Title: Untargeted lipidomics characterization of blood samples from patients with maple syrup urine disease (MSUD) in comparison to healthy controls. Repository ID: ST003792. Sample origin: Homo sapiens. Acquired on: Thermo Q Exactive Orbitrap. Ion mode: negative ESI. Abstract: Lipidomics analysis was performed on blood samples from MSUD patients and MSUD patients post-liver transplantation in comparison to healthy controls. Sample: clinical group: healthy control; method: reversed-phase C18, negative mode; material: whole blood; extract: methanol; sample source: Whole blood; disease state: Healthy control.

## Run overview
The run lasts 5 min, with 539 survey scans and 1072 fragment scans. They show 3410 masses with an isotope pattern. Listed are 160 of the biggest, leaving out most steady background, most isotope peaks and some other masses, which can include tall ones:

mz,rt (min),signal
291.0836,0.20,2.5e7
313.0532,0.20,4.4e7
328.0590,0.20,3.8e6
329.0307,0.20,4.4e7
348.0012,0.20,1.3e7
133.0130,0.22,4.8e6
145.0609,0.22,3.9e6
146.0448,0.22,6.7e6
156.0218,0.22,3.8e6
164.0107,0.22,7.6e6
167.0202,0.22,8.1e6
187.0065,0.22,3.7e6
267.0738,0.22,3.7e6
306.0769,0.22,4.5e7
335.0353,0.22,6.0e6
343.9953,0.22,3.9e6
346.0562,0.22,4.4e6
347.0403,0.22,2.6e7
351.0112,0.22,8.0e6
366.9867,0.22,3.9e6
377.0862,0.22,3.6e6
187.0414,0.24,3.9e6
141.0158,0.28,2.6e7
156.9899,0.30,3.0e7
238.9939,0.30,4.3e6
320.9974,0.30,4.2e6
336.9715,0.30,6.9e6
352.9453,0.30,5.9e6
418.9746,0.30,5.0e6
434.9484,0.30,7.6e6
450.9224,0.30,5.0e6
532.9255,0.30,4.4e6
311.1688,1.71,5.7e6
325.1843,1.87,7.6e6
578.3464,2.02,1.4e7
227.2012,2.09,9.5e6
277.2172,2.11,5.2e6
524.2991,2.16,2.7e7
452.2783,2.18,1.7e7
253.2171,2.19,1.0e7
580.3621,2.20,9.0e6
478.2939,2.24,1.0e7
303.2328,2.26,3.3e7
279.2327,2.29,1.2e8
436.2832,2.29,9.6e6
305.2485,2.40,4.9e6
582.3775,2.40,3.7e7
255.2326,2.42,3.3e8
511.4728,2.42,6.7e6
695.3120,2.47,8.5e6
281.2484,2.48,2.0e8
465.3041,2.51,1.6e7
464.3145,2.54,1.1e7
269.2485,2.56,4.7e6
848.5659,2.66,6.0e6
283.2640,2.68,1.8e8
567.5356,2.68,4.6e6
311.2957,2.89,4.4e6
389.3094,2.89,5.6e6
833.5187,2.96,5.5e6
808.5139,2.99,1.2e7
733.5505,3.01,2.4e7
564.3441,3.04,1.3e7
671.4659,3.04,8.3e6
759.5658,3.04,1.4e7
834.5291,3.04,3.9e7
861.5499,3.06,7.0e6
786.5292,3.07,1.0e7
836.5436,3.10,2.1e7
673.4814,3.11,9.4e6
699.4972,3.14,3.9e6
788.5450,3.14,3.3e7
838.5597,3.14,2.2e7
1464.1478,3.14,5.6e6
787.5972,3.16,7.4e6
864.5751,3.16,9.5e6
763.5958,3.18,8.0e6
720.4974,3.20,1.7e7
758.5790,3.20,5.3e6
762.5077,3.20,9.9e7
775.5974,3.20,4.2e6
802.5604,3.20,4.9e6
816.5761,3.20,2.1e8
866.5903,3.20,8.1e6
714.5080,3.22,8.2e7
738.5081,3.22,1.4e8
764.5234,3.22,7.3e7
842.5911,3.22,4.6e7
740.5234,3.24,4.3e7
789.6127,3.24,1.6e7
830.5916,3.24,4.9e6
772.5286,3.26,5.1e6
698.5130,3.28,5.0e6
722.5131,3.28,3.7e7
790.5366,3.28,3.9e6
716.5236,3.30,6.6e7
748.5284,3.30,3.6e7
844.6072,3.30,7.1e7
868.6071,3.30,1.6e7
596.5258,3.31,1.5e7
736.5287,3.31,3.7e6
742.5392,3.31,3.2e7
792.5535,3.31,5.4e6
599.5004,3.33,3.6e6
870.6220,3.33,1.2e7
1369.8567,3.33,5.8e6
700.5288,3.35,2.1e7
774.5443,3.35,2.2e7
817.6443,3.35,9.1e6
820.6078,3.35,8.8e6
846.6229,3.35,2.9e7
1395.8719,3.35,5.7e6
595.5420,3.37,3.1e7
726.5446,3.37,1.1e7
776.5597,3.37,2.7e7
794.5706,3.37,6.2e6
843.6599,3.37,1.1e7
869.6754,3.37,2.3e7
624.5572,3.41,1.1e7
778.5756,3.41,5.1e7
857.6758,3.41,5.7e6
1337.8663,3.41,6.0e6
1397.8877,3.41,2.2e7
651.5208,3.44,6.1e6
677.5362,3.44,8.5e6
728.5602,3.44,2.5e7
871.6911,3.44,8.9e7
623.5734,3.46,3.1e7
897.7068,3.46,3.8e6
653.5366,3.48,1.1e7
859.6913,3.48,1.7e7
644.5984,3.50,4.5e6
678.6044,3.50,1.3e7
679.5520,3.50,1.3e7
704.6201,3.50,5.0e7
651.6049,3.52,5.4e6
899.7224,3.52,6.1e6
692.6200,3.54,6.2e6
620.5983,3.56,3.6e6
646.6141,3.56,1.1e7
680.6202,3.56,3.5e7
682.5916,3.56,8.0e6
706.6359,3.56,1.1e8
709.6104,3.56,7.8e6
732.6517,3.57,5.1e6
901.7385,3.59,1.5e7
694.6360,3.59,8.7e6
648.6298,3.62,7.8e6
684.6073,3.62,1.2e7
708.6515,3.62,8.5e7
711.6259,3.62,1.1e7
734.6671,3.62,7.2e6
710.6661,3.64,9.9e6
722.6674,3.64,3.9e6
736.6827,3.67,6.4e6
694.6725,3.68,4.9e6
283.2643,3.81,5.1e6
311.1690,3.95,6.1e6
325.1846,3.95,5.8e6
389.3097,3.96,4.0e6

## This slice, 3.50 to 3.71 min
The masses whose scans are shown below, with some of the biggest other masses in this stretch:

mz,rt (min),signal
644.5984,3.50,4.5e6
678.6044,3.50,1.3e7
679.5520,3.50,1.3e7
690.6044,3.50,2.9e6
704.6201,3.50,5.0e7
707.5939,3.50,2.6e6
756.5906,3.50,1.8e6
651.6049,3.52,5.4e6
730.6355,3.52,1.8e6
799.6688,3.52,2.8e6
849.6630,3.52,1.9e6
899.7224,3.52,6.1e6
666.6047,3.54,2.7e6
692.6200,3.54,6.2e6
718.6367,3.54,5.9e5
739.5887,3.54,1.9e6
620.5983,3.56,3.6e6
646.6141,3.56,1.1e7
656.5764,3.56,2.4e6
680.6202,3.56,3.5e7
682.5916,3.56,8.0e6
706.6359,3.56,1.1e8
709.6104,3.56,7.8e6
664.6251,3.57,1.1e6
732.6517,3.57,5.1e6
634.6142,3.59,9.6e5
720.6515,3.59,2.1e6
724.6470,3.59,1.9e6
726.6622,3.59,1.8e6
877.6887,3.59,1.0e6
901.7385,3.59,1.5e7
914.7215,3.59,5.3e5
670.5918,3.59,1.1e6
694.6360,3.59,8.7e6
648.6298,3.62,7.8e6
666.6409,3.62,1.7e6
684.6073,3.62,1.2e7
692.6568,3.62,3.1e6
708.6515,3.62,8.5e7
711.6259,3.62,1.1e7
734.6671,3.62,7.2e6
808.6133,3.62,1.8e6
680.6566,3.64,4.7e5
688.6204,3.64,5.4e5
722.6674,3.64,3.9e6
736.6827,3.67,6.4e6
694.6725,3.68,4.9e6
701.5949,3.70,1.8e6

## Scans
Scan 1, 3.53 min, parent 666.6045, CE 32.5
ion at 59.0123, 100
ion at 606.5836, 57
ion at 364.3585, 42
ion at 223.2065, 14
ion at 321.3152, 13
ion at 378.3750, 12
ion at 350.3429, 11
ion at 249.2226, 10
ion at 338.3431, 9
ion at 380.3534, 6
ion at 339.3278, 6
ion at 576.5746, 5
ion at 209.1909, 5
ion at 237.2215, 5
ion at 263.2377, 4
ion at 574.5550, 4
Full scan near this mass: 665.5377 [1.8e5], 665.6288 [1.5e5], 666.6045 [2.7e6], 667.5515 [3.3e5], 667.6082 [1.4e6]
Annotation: Ion formula C41H80NO5-; adduct and structure open.

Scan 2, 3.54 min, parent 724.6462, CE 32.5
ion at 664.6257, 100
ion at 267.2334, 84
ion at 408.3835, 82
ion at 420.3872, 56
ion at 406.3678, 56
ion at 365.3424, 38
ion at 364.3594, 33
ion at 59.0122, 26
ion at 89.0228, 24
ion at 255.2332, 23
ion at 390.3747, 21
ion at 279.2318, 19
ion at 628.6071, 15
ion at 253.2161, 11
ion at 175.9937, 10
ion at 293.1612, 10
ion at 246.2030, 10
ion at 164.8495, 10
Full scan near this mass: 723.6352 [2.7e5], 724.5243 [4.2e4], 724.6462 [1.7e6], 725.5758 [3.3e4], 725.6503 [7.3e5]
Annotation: Ion formula C44H86NO6-; adduct and structure open.

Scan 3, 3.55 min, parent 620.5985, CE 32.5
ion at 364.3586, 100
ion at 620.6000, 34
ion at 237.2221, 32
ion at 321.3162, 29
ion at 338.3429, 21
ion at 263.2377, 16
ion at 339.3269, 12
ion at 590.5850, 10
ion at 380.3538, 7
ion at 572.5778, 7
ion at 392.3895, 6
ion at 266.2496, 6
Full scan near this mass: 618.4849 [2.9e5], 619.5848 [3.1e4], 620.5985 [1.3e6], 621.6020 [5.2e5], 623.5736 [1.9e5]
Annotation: Appears at about the same time as scan 1, and together they fit one molecule, C40H79NO3, as [M+HCOO]- there and [M-H]- here. Tentative: Cer 40:1;O2 (C40H79NO3, [M-H]-).

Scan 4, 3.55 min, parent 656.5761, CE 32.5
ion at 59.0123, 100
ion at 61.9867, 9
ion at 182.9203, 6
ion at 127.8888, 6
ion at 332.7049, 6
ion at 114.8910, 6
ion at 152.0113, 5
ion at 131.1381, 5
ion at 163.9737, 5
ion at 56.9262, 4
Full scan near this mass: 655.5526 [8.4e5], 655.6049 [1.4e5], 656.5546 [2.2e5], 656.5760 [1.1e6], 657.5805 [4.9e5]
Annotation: Elutes with scan 3, and together they fit one molecule, C40H79NO3, as [M-H]- there and [M+Cl]- here. The ion is then C40H79ClNO3-.

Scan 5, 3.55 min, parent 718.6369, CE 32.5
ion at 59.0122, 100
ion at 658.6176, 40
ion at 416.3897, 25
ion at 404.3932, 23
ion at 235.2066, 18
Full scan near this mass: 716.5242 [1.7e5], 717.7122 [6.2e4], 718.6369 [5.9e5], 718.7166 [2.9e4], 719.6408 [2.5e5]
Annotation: Best ion formula, uncertain: C45H84NO5-. Another ion of the same compound would help confirm this.

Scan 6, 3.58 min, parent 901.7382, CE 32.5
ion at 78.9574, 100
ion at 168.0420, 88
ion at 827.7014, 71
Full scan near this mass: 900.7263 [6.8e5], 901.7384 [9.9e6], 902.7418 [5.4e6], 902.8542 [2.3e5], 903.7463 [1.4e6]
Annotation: Ion formula C51H102N2O8P-; adduct and structure open.

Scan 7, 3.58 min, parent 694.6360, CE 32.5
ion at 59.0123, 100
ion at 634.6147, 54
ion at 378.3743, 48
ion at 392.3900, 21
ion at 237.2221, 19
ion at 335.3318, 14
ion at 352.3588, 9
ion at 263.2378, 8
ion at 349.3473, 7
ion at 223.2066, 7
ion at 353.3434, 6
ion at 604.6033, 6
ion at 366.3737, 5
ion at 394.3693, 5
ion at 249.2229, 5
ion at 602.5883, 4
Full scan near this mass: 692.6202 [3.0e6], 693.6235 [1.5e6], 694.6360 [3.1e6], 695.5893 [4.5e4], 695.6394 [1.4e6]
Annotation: Ion formula C43H84NO5-; adduct and structure open.

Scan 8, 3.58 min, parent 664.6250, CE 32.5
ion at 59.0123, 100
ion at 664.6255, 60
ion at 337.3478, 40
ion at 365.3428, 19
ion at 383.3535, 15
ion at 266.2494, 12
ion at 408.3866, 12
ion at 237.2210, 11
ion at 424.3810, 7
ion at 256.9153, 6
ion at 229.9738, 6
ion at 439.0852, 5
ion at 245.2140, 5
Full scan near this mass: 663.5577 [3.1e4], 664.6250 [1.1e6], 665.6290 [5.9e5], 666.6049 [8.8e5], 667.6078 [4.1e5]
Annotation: Ion formula C42H82NO4-; adduct and structure open.

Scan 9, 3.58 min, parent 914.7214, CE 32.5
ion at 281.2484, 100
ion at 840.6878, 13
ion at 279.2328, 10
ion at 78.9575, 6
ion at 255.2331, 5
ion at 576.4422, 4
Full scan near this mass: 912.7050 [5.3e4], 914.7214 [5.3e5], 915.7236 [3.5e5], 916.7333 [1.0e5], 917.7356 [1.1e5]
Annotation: Tentatively the lipid PC O-42:2 (C50H98NO7P, [M+CH3COO]-).

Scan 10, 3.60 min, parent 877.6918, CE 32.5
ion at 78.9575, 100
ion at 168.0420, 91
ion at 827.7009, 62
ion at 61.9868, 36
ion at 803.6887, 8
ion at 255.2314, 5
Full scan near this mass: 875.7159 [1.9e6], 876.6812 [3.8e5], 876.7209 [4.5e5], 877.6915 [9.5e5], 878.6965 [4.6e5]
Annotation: Best ion formula, uncertain: C49H99ClN2O6P-.

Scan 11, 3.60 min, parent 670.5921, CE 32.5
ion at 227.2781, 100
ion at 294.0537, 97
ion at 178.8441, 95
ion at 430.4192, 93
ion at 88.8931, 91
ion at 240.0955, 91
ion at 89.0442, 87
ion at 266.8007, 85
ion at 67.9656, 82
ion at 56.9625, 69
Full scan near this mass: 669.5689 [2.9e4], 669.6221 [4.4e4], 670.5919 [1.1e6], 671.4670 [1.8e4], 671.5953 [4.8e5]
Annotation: Comes out with scan 7, and together they fit one molecule, C41H81NO3, as [M+CH3COO]- there and [M+Cl]- here. So this ion is probably C41H81ClNO3-.

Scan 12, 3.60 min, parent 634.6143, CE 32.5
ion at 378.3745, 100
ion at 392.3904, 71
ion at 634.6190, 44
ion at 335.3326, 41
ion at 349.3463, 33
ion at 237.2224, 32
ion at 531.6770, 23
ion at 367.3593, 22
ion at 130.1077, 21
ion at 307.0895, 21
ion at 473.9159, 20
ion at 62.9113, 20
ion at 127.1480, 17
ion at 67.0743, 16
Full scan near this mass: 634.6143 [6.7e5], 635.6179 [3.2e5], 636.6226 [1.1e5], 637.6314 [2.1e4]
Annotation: Appears at about the same time as scan 7, and the two masses fit one molecule, C41H81NO3, as [M+CH3COO]- there and [M-H]- here. So this ion is probably C41H80NO3-.

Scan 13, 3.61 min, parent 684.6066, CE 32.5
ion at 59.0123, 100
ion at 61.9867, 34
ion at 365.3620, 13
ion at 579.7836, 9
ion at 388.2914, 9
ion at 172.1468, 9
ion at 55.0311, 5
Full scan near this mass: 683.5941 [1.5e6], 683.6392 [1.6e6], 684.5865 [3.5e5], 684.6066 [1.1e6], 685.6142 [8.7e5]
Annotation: Best ion formula, uncertain: C42H83ClNO3-. Another ion of the same compound would help confirm this. Some main peaks are unassigned, so the spectrum may be mixed.

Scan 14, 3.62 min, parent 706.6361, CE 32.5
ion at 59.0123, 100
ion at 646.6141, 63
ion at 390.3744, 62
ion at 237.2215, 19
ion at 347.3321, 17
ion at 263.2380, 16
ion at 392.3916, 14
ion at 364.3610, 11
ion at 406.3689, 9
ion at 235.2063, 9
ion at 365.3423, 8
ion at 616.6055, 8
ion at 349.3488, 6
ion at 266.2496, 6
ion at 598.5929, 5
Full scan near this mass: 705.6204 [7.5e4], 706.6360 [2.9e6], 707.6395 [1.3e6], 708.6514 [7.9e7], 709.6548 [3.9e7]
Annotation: Ion formula C44H84NO5-; adduct and structure open.

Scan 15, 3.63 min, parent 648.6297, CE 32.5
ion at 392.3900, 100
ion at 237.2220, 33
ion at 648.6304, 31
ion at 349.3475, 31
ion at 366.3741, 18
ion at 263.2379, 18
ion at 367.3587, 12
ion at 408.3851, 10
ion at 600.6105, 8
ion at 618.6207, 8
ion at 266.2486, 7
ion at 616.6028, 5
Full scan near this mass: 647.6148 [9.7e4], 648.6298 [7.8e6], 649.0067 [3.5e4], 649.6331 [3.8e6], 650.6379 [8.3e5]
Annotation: Appears at about the same time as scan 13, and the two masses fit one molecule, C42H83NO3, as [M+Cl]- there and [M-H]- here. [M-H]- of C42H83NO3. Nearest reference: Cer 42:1;O2; the fit is partial.

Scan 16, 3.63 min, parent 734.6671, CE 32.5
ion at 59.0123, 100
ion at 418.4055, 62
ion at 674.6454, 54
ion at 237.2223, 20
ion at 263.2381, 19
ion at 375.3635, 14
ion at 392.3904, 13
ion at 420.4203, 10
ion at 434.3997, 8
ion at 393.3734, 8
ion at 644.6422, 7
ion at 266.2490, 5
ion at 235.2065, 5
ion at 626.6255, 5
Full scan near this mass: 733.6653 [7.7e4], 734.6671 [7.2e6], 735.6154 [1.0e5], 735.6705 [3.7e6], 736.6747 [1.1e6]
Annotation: Ion formula C46H88NO5-; adduct and structure open.

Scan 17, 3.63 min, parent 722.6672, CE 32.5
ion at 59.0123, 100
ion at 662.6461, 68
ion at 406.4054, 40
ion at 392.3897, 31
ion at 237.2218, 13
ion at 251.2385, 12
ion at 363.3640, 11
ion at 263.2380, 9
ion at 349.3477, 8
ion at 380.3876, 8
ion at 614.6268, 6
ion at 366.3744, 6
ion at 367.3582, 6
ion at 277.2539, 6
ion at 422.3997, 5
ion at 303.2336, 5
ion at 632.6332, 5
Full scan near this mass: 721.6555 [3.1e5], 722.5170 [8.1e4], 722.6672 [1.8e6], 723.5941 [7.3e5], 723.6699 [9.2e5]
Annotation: Ion formula C45H88NO5-; adduct and structure open.

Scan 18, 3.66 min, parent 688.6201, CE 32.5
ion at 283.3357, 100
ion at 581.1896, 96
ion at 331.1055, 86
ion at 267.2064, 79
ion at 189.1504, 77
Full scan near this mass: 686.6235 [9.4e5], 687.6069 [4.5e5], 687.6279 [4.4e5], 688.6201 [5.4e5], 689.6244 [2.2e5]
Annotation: Best ion formula, uncertain: C42H83NNaO4-. Another ion of the same compound would help confirm this. Some main peaks are unassigned, so the spectrum may be mixed.

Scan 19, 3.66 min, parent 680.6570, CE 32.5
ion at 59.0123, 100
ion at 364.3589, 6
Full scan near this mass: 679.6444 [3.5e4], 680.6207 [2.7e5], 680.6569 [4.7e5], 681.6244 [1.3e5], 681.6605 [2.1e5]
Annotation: Best ion formula, uncertain: C43H86NO4-. Another ion of the same compound would help confirm this. Some main peaks are unassigned, so the spectrum may be mixed.

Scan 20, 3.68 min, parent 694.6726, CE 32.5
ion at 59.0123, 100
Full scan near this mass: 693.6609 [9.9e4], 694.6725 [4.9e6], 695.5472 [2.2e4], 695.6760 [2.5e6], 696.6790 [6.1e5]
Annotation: Best ion formula, uncertain: C44H88NO4-. Another ion of the same compound would help confirm this. Some main peaks are unassigned, so the spectrum may be mixed.

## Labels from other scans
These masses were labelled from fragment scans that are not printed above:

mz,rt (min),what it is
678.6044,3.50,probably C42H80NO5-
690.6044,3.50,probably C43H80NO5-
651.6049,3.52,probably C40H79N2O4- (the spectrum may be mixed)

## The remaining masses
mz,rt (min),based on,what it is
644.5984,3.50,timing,probably [M-H]- of the molecule that gives 690.6044 (C42H79NO3)
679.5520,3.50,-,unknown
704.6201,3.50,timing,probably [M+CH3COO]- of the molecule that gives 690.6044 (C42H79NO3)
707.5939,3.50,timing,probably [M+NO3]- of the molecule that gives 690.6044 (C42H79NO3)
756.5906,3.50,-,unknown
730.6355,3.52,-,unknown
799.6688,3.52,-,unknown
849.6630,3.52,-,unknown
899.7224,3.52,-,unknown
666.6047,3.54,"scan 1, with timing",probably [M+HCOO]- of the molecule that gives 620.5983 (tentatively Cer 40:1;O2 or an isomer)
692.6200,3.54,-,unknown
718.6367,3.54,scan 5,tentatively C45H84NO5-
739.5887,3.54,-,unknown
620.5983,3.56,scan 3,"tentatively Cer 40:1;O2 or an isomer, C40H79NO3 [M-H]-"
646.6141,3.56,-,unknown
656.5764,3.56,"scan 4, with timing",probably [M+Cl]- of the molecule that gives 620.5983 (tentatively Cer 40:1;O2 or an isomer)
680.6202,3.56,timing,probably [M+CH3COO]- of the molecule that gives 620.5983 (tentatively Cer 40:1;O2 or an isomer)
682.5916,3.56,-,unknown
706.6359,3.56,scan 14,C44H84NO5-
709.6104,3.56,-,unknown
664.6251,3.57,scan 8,probably C42H82NO4-
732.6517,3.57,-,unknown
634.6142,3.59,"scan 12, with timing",probably [M-H]- of the molecule that gives 670.5918 (tentatively C41H81NO3)
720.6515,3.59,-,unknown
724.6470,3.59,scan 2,probably C44H86NO6-
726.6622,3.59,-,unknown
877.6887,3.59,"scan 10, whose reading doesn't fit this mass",unknown
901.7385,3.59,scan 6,C51H102N2O8P-
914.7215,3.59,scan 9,"tentatively PC O-42:2, C50H98NO7P [M+CH3COO]-"
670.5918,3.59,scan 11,"tentatively C41H81ClNO3- (the spectrum may be mixed), which with 634.6142 and 694.6360 fits [M+Cl]- of C41H81NO3"
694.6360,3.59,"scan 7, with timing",probably [M+CH3COO]- of the molecule that gives 670.5918 (tentatively C41H81NO3)
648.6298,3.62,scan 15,"tentatively Cer 42:1;O2 or an isomer, C42H83NO3 [M-H]-"
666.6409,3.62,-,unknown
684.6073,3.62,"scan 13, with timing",probably [M+Cl]- of the molecule that gives 648.6298 (tentatively Cer 42:1;O2 or an isomer)
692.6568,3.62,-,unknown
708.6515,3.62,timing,probably [M+CH3COO]- of the molecule that gives 648.6298 (tentatively Cer 42:1;O2 or an isomer)
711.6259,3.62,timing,probably [M+NO3]- of the molecule that gives 648.6298 (tentatively Cer 42:1;O2 or an isomer)
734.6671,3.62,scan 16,C46H88NO5-
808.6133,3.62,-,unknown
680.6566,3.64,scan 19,tentatively C43H86NO4- (the spectrum may be mixed)
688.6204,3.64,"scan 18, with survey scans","probably an isotope peak of 686.6244, and not the ion that its scan alone suggests"
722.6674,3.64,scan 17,probably C45H88NO5-
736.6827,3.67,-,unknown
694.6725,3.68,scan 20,tentatively C44H88NO4- (the spectrum may be mixed)
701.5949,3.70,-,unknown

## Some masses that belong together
- At 3.50 min, 4 masses probably come from one molecule, C42H79NO3: 690.6044 [M+HCOO]-, 644.5984 [M-H]-, 704.6201 [M+CH3COO]- and 707.5939 [M+NO3]-.
- At 3.56 min, 4 masses probably come from one molecule, tentatively Cer 40:1;O2 or an isomer (C40H79NO3): 620.5983 [M-H]-, 666.6047 [M+HCOO]-, 680.6202 [M+CH3COO]- and 656.5764 [M+Cl]-.
- At 3.59 min, 3 masses probably come from one molecule, C41H81NO3: 670.5918 [M+Cl]-, 634.6142 [M-H]- and 694.6360 [M+CH3COO]-.
- At 3.62 min, 4 masses probably come from one molecule, tentatively Cer 42:1;O2 or an isomer (C42H83NO3): 648.6298 [M-H]-, 708.6515 [M+CH3COO]-, 684.6073 [M+Cl]- and 711.6259 [M+NO3]-.